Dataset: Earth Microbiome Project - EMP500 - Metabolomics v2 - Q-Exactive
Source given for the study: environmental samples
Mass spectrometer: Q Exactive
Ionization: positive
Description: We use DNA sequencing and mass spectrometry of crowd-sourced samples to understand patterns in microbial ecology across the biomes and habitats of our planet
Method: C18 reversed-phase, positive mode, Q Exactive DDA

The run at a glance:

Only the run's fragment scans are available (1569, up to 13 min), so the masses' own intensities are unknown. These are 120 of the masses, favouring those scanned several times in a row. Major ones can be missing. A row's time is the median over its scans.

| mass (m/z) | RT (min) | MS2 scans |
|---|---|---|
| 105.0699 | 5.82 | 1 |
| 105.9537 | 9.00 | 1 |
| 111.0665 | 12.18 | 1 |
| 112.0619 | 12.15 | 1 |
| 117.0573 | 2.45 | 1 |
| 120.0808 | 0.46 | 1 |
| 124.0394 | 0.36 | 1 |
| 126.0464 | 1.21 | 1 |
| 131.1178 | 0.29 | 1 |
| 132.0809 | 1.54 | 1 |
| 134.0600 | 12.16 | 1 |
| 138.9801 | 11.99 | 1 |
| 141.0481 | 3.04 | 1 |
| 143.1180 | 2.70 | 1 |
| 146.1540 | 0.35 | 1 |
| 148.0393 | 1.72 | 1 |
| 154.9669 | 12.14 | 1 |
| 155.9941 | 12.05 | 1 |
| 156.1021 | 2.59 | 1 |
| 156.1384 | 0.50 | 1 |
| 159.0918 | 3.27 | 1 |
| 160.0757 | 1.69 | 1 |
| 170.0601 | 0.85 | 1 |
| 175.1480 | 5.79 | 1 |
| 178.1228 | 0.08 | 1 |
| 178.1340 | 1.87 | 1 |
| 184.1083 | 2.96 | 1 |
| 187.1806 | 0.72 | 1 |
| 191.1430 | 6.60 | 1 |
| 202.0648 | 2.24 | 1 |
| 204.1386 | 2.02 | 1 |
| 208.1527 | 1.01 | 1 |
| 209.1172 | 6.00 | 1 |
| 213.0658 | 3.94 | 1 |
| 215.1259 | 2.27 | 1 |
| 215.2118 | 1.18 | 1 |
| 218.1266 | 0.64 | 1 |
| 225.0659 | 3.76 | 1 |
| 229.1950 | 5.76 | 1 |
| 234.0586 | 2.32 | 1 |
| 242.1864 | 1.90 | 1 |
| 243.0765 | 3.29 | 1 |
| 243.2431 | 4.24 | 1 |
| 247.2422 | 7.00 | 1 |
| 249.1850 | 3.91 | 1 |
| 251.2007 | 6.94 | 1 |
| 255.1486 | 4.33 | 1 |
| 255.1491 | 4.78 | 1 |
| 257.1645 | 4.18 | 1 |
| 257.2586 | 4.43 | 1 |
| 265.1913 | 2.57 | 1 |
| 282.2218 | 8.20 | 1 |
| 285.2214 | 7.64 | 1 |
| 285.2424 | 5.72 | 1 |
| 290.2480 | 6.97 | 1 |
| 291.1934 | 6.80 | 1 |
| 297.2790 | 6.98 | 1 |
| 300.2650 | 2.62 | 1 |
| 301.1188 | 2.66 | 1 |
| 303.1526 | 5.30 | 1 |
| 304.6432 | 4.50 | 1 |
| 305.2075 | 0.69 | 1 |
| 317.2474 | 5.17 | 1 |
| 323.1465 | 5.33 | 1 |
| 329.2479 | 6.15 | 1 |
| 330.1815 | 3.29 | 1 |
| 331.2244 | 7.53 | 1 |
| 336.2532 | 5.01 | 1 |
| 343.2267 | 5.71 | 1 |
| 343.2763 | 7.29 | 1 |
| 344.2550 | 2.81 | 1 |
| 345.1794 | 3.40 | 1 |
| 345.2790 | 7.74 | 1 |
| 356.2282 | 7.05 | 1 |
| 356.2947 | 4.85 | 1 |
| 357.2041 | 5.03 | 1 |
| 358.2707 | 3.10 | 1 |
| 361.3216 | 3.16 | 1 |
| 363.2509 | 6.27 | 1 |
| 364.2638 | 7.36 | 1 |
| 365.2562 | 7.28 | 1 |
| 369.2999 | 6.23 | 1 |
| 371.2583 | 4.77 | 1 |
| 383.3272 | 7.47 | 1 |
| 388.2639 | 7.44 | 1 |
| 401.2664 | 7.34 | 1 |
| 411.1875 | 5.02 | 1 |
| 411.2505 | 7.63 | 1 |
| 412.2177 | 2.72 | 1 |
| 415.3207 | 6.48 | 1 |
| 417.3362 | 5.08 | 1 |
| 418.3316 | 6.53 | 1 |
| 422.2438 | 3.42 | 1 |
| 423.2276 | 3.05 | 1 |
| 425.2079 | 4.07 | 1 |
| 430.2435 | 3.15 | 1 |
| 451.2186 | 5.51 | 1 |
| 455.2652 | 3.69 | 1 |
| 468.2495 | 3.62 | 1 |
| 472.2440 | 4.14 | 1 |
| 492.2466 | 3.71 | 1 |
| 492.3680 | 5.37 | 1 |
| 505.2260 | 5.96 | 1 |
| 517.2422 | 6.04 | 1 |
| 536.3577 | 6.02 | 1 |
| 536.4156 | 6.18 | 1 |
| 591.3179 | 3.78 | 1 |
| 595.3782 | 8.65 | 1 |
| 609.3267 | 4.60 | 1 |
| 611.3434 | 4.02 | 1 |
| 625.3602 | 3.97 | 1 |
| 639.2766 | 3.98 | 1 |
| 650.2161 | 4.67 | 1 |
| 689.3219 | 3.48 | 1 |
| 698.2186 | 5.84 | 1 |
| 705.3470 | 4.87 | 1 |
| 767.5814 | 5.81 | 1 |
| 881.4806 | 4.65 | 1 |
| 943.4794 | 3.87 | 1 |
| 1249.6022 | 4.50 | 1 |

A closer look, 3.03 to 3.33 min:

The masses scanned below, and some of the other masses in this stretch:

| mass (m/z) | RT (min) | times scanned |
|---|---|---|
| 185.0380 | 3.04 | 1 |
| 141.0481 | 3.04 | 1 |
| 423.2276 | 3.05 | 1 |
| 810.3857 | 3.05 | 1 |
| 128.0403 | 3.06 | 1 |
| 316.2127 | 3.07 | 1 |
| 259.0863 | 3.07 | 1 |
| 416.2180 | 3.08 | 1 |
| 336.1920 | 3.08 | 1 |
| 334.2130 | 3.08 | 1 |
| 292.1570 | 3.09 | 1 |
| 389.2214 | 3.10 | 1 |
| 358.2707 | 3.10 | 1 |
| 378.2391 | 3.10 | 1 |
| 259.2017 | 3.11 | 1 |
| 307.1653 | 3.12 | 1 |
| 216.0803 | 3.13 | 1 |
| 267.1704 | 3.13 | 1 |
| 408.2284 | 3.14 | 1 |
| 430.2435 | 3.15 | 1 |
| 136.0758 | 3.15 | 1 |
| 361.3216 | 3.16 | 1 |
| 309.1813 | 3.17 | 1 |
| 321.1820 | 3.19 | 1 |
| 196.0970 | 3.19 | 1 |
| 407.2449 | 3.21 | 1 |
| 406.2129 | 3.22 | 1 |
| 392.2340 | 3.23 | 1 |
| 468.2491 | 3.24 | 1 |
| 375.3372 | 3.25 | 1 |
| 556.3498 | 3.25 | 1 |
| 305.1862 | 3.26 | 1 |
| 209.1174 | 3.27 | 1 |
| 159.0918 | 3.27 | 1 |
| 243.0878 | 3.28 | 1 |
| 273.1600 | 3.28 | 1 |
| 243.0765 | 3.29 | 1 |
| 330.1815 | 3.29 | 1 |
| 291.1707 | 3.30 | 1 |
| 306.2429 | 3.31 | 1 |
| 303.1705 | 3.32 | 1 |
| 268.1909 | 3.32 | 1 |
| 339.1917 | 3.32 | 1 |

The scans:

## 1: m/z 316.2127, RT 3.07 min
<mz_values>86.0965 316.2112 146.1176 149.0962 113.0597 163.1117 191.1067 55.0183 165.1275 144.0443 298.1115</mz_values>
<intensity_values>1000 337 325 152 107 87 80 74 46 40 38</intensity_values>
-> Best ion formula, uncertain: C16H30NO5+. This scan alone may not settle the call. (p = 0.76).
Chance of each structure for C16H29NO5 [M+H]+: CC(C)CC(NC(=O)CCCCCCCCC(=O)O)C(=O)O (in silico) (7%); CCC(C)C(NC(=O)CCCCCCCCC(=O)O)C(=O)O (in silico) (4%); something else (89%)
Fragment ions: 316.2112 precursor; 165.1275 C11H17O+; 163.1117 C11H15O+; 149.0962 C10H13O+; 146.1176 C7H16NO2+; 113.0597 C6H9O2+; 86.0965 C5H12N+; 55.0183 C3H3O+

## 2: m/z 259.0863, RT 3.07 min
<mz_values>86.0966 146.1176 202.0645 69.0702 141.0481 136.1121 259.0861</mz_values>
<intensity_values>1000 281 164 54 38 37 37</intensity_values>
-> Best ion formula, uncertain: C17H11N2O+. Possibly formed in the source. Much of the strong signal is not assigned to this ion.

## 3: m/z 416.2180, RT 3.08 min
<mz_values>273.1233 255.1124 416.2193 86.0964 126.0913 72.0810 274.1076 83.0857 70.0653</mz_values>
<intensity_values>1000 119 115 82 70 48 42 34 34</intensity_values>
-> Best ion formula, uncertain: C22H30N3O5+. (p = 0.66).
Fragment ions: 416.2193 precursor; 274.1076 C15H16NO4+; 273.1233 C15H17N2O3+; 255.1124 C15H15N2O2+; 126.0913 C7H12NO+; 86.0964 C5H12N+; 72.0810 C4H10N+

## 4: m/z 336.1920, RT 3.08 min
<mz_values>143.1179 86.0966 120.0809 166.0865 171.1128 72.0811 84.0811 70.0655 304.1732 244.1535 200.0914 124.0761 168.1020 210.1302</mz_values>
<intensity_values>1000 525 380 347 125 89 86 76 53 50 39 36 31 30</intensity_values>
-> C17H26N3O4+; most likely C17H25N3O4 as [M+H]+. No structure assigned. (p = 0.98).
Chance of each structure for C17H25N3O4 [M+H]+: Gly-Leu-Phe, CC(C)CC(NC(=O)CN)C(=O)NC(Cc1ccccc1)C(=O)O (20%); Leu-Gly-Phe, CC(C)CC(N)C(=O)NCC(=O)NC(Cc1ccccc1)C(=O)O (5%); Val-Ala-Phe, CC(NC(=O)C(N)C(C)C)C(=O)NC(Cc1ccccc1)C(=O)O (4%); something else (71%)
Fragment ions: 244.1535 C12H22NO4+ (C5H4N2 lost); 171.1128 C8H15N2O2+; 166.0865 C9H12NO2+; 143.1179 C7H15N2O+; 120.0809 C8H10N+; 86.0966 C5H12N+; 84.0811 C5H10N+; 72.0811 C4H10N+; 70.0655 C4H8N+

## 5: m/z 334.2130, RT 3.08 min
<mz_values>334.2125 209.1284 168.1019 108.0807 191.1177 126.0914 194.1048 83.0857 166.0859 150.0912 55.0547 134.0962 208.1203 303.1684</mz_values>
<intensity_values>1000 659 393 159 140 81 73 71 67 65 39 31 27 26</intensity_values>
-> C18H28N3O3+; most likely C18H27N3O3 as [M+H]+. No structure assigned. This scan alone may not settle the call. (p = 0.82).
Fragment ions: 334.2125 precursor; 209.1284 C11H17N2O2+; 194.1048 C10H14N2O2+•; 191.1177 C11H15N2O+; 168.1019 C9H14NO2+; 166.0859 C9H12NO2+; 150.0912 C9H12NO+; 134.0962 C9H12N+; 126.0914 C7H12NO+; 108.0807 C7H10N+; 83.0857 C6H11+; 55.0547 C4H7+

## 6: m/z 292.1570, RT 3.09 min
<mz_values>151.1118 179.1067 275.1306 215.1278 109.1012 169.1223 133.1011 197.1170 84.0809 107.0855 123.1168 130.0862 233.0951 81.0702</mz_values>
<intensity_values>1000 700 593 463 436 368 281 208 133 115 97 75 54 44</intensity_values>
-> C13H26NO4S+; most likely C13H22O4S as [M+NH4]+. No structure assigned. (p = 0.77).
Fragment ions: 275.1306 C13H23O4S+ (NH3 lost); 215.1278 C11H19O4+ (C2H7NS lost); 197.1170 C11H17O3+; 179.1067 C11H15O2+; 169.1223 C10H17O2+; 151.1118 C10H15O+; 133.1011 C10H13+; 123.1168 C9H15+; 109.1012 C8H13+; 107.0855 C8H11+; 81.0702 C6H9+

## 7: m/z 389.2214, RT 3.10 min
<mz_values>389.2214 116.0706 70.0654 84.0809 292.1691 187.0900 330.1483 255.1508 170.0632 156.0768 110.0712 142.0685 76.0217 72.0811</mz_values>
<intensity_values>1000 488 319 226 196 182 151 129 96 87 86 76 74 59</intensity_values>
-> Precursor loses C3H9N to 330.1483. Candidate ion formulas, none certain: C17H33N4O4S+, score 0.83; C25H29N2O2+, score 0.17. Top candidate: [M+H]+ of C17H32N4O4S. If C17H33N4O4S+: peaks explained: 330.1483 C14H24N3O4S+, 292.1691 C12H26N3O3S+, 187.0900 C8H15N2OS+, 170.0632 C8H12NOS+, 156.0768 C6H10N3O2+, 142.0685 C7H12NS+, 116.0706 C5H10NO2+, 110.0712 C5H8N3+, 84.0809 C5H10N+, 76.0217 C2H6NS+, 72.0811 C4H10N+, 70.0654 C4H8N+. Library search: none.

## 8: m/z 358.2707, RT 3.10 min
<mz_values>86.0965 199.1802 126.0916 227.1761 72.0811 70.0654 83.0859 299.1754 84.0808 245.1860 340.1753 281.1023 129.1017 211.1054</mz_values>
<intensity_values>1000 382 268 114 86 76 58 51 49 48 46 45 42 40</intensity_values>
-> C18H36N3O4+; most likely C18H35N3O4 as [M+H]+. No structure assigned. (p = 0.93).
Chance of each structure for C18H35N3O4 [M+H]+: Leu-leu-leu, CC(C)CC(N)C(=O)NC(CC(C)C)C(=O)NC(CC(C)C)C(=O)O (15%); Ile-Ile-Ile, CCC(C)C(N)C(=O)NC(C(=O)NC(C(=O)O)C(C)CC)C(C)CC (4%); something else (81%)
Fragment ions: 245.1860 C12H25N2O3+; 227.1761 C12H23N2O2+; 199.1802 C11H23N2O+; 129.1017 C6H13N2O+; 126.0916 C7H12NO+; 86.0965 C5H12N+; 84.0808 C5H10N+; 83.0859 C6H11+; 72.0811 C4H10N+; 70.0654 C4H8N+

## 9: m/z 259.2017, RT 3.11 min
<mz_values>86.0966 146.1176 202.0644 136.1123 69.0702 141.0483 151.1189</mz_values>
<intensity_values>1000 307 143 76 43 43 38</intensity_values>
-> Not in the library, but it fragments like H-Leu-Ile-OH (CCC(C)C(NC(=O)C(N)CC(C)C)C(=O)O) offset by +14.0157 = +CH2. Likely C13H26N2O3, observed as [M+H]+. The scaffold is a hypothesis.
Fragment ions: 146.1176 C7H16NO2+; 86.0966 C5H12N+; 69.0702 C5H9+

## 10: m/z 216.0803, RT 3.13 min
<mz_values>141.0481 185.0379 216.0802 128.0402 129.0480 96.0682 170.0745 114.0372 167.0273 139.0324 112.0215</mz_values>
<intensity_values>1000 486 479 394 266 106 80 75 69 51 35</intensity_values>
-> [M+H]+ of C8H13N3O2S; best candidate, uncertain: Ovothiol B, CNC(Cc1c(S)ncn1C)C(=O)O. (p = 0.56). Class: Carboxylic acids and derivatives.
Chance of each structure for C8H13N3O2S [M+H]+: Ovothiol B, CNC(Cc1c(S)ncn1C)C(=O)O (56%); something else (44%)
Fragment ions: 216.0802 precursor; 185.0379 C7H9N2O2S+ (CH5N lost); 170.0745 C7H12N3S+ (CH2O2 lost); 167.0273 C7H7N2OS+; 141.0481 C6H9N2S+ (C2H5NO2 lost); 139.0324 C6H7N2S+ (C2H7NO2 lost); 129.0480 C5H9N2S+ (C3H5NO2 lost); 114.0372 C5H8NS+

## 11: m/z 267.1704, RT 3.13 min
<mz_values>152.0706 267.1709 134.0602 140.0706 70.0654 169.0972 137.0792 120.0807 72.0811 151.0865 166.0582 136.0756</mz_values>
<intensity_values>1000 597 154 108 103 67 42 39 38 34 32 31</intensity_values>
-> C14H23N2O3+; most likely C14H22N2O3 as [M+H]+. No structure assigned. (p = 0.85).
Fragment ions: 267.1709 precursor; 169.0972 C8H13N2O2+ (C6H10O lost); 152.0706 C8H10NO2+; 140.0706 C7H10NO2+; 134.0602 C8H8NO+; 70.0654 C4H8N+

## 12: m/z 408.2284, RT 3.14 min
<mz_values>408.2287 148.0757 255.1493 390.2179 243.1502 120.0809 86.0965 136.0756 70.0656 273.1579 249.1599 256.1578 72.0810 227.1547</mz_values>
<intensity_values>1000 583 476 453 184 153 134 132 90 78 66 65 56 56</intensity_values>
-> C24H30N3O3+; most likely C24H29N3O3 as [M+H]+. No structure assigned. (p = 0.77).
Fragment ions: 408.2287 precursor; 390.2179 C24H28N3O2+ (H2O lost); 256.1578 C16H20N2O+•; 255.1493 C16H19N2O+; 249.1599 C14H21N2O2+; 243.1502 C15H19N2O+; 227.1547 C15H19N2+; 148.0757 C9H10NO+; 136.0756 C8H10NO+; 120.0809 C8H10N+; 86.0965 C5H12N+; 72.0810 C4H10N+; 70.0656 C4H8N+

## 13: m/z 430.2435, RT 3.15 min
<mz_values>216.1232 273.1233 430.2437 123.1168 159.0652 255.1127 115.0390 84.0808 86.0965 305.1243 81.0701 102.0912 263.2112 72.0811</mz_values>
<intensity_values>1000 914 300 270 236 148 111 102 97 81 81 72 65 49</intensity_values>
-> Likely COC(=O)CCC(=O)OCCN1C(C)(C)CC(OC(=O)CCC(=O)OC)CC1(C)C (C21H35NO8, [M+H]+). This scan alone may not settle the call. (p = 0.72).
Chance of each structure for C21H35NO8 [M+H]+: COC(=O)CCC(=O)OCCN1C(C)(C)CC(OC(=O)CCC(=O)OC)CC1(C)C (72%); something else (28%)
Fragment ions: 430.2437 precursor; 216.1232 C10H18NO4+; 159.0652 C7H11O4+; 123.1168 C9H15+; 115.0390 C5H7O3+; 102.0912 C5H12NO+; 86.0965 C5H12N+; 84.0808 C5H10N+ tetrahydropyridinium (piperidine type); 81.0701 C6H9+; 72.0811 C4H10N+

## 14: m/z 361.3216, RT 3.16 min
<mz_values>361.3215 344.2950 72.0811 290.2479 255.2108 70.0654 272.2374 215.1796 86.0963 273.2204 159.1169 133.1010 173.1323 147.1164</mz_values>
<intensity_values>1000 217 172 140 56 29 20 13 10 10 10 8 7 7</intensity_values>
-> The ion is C23H41N2O+. (p = 1.00).
Fragment ions: 361.3215 precursor; 344.2950 C23H38NO+ (NH3 lost); 290.2479 C19H32NO+ (C4H9N lost); 273.2204 C19H29O+ (C4H12N2 lost); 272.2374 C19H30N+ (C4H11NO lost); 215.1796 C16H23+; 159.1169 C12H15+; 86.0963 C5H12N+; 72.0811 C4H10N+; 70.0654 C4H8N+

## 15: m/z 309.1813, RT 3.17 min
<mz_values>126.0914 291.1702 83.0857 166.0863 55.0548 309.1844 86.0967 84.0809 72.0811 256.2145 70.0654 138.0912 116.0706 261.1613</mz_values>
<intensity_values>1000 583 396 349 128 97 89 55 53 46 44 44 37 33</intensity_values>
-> Best ion formula, uncertain: C16H25N2O4+. The call may need more than this one scan. (p = 0.53).
Fragment ions: 309.1844 precursor; 291.1702 C16H23N2O3+ (H2O lost); 166.0863 C9H12NO2+; 138.0912 C8H12NO+; 126.0914 C7H12NO+; 86.0967 C5H12N+; 84.0809 C5H10N+; 83.0857 C6H11+; 72.0811 C4H10N+; 70.0654 C4H8N+; 55.0548 C4H7+

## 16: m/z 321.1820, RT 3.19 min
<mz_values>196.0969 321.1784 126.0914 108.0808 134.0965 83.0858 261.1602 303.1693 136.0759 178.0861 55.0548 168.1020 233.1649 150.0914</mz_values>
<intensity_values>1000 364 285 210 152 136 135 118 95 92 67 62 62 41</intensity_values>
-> Best ion formula, uncertain: C17H25N2O4+. (p = 0.81).
Fragment ions: 321.1784 precursor; 261.1602 C15H21N2O2+ (C2H4O2 lost); 233.1649 C14H21N2O+ (C3H4O3 lost); 196.0969 C10H14NO3+; 178.0861 C10H12NO2+; 168.1020 C9H14NO2+; 150.0914 C9H12NO+; 136.0759 C8H10NO+; 134.0965 C9H12N+; 126.0914 C7H12NO+; 108.0808 C7H10N+; 83.0858 C6H11+; 55.0548 C4H7+

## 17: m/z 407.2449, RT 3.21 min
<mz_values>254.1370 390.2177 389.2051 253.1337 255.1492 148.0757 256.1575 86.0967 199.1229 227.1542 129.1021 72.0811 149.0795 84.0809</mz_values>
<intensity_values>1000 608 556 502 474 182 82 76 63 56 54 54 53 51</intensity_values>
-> Precursor loses NH3 to 390.2177. By mass alone: 129.1021 C6H13N2O+, 86.0967 C5H12N+, 84.0809 C5H10N+, 72.0811 C4H10N+. No formula scored well. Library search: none.

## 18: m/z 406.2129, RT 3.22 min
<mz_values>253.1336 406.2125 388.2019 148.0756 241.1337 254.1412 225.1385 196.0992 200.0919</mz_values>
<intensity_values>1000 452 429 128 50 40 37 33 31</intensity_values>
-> Best ion formula, uncertain: C24H28N3O3+. (p = 0.59).
Fragment ions: 406.2125 precursor; 388.2019 C24H26N3O2+ (H2O lost); 253.1336 C16H17N2O+; 241.1337 C15H17N2O+; 148.0756 C9H10NO+

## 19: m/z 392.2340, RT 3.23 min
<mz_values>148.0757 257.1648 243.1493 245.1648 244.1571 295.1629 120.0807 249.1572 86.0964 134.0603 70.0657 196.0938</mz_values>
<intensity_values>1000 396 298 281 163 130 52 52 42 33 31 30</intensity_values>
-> By mass alone: 120.0807 C8H10N+. Candidate ion formulas, none certain: C24H30N3O2+, score 0.15. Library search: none.

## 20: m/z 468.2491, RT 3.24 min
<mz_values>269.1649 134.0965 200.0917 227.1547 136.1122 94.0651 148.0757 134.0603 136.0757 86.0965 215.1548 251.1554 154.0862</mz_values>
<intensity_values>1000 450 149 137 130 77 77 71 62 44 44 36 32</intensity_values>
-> Tentatively COc1cc(C=CC(=O)NCCCCN(CCCN)C(=O)C=Cc2ccc(O)cc2)ccc1O or a related isomer (C26H33N3O5, [M+H]+). This scan alone may not settle the call. (p = 0.51).
Chance of each structure for C26H33N3O5 [M+H]+: COc1cc(C=CC(=O)NCCCCN(CCCN)C(=O)C=Cc2ccc(O)cc2)ccc1O (10%); COc1cc(C=CC(=O)NCCCCNCCCNC(=O)C=Cc2ccc(O)cc2)ccc1O (9%); COc1cc(C=CC(=O)N(CCCCN)CCCNC(=O)C=Cc2ccc(O)cc2)ccc1O (8%); COc1cc(C=CC(=O)NCCCNCCCCNC(=O)C=Cc2ccc(O)cc2)ccc1O (4%); something else (69%)
Fragment ions: 269.1649 C17H21N2O+; 227.1547 C15H19N2+; 215.1548 C14H19N2+; 200.0917 C9H14NO4+; 148.0757 C9H10NO+; 136.1122 C9H14N+; 136.0757 C8H10NO+; 134.0965 C9H12N+; 134.0603 C8H8NO+; 94.0651 C6H8N+; 86.0965 C5H12N+

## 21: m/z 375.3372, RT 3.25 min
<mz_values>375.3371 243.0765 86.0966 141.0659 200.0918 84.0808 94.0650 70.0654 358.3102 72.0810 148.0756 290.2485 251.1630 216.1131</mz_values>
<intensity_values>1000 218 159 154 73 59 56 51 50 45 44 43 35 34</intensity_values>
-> The ion is C24H43N2O+. This scan alone may not settle the call.

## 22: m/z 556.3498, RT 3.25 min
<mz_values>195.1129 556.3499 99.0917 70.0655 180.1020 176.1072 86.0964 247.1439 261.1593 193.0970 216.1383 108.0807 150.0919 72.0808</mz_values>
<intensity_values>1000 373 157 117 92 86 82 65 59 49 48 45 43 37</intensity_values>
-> Best ion formula, uncertain: C30H46N5O5+. (p = 0.56).
Fragment ions: 556.3499 precursor; 261.1593 C15H21N2O2+; 247.1439 C14H19N2O2+; 216.1383 C14H18NO+; 195.1129 C10H15N2O2+; 193.0970 C10H13N2O2+; 180.1020 C10H14NO2+; 176.1072 C11H14NO+; 150.0919 C9H12NO+; 108.0807 C7H10N+; 99.0917 C5H11N2+; 86.0964 C5H12N+; 70.0655 C4H8N+

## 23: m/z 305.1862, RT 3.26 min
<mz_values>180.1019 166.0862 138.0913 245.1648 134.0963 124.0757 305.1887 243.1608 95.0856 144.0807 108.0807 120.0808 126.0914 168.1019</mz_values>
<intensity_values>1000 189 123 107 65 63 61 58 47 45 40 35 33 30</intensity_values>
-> The ion is C17H25N2O3+. (p = 0.98).
Fragment ions: 305.1887 precursor; 245.1648 C15H21N2O+ (C2H4O2 lost); 180.1019 C10H14NO2+; 166.0862 C9H12NO2+; 144.0807 C10H10N+; 138.0913 C8H12NO+; 134.0963 C9H12N+; 124.0757 C7H10NO+; 108.0807 C7H10N+; 95.0856 C7H11+

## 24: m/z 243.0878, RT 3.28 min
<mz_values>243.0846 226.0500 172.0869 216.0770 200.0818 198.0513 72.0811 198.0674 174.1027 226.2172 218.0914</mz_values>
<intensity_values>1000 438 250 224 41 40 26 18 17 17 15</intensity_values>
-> Precursor loses HCN to 216.0770. By mass alone: 172.0869 C10H10N3+, 72.0811 C4H10N+. No formula scored well. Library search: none.

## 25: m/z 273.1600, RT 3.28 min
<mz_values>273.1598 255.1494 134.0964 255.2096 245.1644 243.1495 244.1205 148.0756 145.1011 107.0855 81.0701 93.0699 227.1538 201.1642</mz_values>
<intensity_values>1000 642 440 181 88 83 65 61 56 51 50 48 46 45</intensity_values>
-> The ion is C16H21N2O2+. (p = 0.97).
Fragment ions: 273.1598 precursor; 255.1494 C16H19N2O+ (H2O lost); 245.1644 C15H21N2O+ (CO lost); 244.1205 C14H16N2O2+•; 243.1495 C15H19N2O+ (CH2O lost); 227.1538 C15H19N2+ (CH2O2 lost); 201.1642 C15H21+ (CN2O2 lost); 148.0756 C9H10NO+; 145.1011 C11H13+; 134.0964 C9H12N+; 107.0855 C8H11+; 93.0699 C7H9+; 81.0701 C6H9+

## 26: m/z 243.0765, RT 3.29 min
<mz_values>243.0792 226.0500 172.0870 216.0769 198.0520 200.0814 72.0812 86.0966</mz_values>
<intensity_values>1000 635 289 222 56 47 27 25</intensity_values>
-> Precursor loses NH3 to 226.0500. No formula scored well. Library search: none.

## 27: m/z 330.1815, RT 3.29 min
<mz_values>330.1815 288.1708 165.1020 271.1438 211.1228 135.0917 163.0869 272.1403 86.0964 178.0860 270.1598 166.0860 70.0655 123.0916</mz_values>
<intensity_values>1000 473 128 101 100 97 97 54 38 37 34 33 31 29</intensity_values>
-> Best ion formula, uncertain: C18H24N3O3+. (p = 0.76).
Fragment ions: 330.1815 precursor; 288.1708 C16H22N3O2+ (C2H2O lost); 272.1403 C15H18N3O2+ (C3H6O lost); 271.1438 C16H19N2O2+ (C2H5NO lost); 270.1598 C16H20N3O+ (C2H4O2 lost); 211.1228 C14H15N2+; 178.0860 C10H12NO2+; 166.0860 C9H12NO2+; 165.1020 C9H13N2O+; 163.0869 C9H11N2O+; 135.0917 C8H11N2+; 123.0916 C7H11N2+; 86.0964 C5H12N+; 70.0655 C4H8N+

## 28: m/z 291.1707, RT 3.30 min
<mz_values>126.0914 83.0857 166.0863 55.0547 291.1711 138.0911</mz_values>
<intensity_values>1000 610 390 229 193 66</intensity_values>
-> Best ion formula, uncertain: C16H23N2O3+. (p = 0.68).
Fragment ions: 291.1711 precursor; 166.0863 C9H12NO2+; 138.0911 C8H12NO+; 126.0914 C7H12NO+; 83.0857 C6H11+; 55.0547 C4H7+

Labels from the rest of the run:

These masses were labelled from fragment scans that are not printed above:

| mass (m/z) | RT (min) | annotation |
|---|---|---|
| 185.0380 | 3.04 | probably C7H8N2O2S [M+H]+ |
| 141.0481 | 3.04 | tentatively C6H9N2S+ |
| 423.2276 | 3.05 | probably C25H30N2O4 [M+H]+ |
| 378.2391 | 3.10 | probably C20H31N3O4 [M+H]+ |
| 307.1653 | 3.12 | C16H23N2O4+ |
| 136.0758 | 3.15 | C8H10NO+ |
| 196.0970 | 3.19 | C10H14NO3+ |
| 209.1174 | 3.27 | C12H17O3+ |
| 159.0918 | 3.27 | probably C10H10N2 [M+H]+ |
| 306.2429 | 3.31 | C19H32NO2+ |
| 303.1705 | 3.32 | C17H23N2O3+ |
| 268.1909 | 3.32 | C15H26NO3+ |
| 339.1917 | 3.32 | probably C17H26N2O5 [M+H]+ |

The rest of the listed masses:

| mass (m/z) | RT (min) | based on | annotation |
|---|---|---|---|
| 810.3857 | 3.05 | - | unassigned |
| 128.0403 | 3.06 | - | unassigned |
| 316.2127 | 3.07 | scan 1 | tentatively C16H30NO5+ |
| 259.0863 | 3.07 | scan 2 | tentatively C17H11N2O+ (the spectrum may be mixed) |
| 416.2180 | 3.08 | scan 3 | tentatively C22H30N3O5+ |
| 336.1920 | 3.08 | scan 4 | probably C17H25N3O4 [M+H]+ |
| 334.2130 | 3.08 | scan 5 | probably C18H27N3O3 [M+H]+ |
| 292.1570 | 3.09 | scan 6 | probably C13H22O4S [M+NH4]+ |
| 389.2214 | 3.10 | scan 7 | unassigned |
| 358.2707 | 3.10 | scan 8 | probably C18H35N3O4 [M+H]+ |
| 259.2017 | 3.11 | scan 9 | probably C13H26N2O3 [M+H]+ |
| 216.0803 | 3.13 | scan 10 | tentatively Ovothiol B, C8H13N3O2S [M+H]+ |
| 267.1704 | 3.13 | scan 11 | probably C14H22N2O3 [M+H]+ |
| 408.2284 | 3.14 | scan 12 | probably C24H29N3O3 [M+H]+ |
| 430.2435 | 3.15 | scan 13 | likely COC(=O)CCC(=O)OCCN1C(C)(C)CC(OC(=O)CCC(=O)OC)CC1(C)C, C21H35NO8 [M+H]+, usually a lab contaminant |
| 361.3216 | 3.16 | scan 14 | C23H41N2O+ |
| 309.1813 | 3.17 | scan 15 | tentatively C16H25N2O4+ |
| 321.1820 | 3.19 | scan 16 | tentatively C17H25N2O4+ |
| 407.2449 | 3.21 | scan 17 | unassigned |
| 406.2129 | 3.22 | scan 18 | tentatively C24H28N3O3+ |
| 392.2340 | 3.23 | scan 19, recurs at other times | unassigned (perhaps background, or a peak's tail) |
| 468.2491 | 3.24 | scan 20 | tentatively COc1cc(C=CC(=O)NCCCCN(CCCN)C(=O)C=Cc2ccc(O)cc2)ccc1O or an isomer, C26H33N3O5 [M+H]+ |
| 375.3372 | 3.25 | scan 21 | probably C24H43N2O+ |
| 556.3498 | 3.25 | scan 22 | tentatively C30H46N5O5+ |
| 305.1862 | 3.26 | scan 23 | C17H25N2O3+ |
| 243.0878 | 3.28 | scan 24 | unassigned |
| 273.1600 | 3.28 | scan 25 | C16H21N2O2+ |
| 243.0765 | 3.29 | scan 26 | unassigned |
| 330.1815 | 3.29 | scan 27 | tentatively C18H24N3O3+ |
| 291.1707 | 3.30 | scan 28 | tentatively C16H23N2O3+ |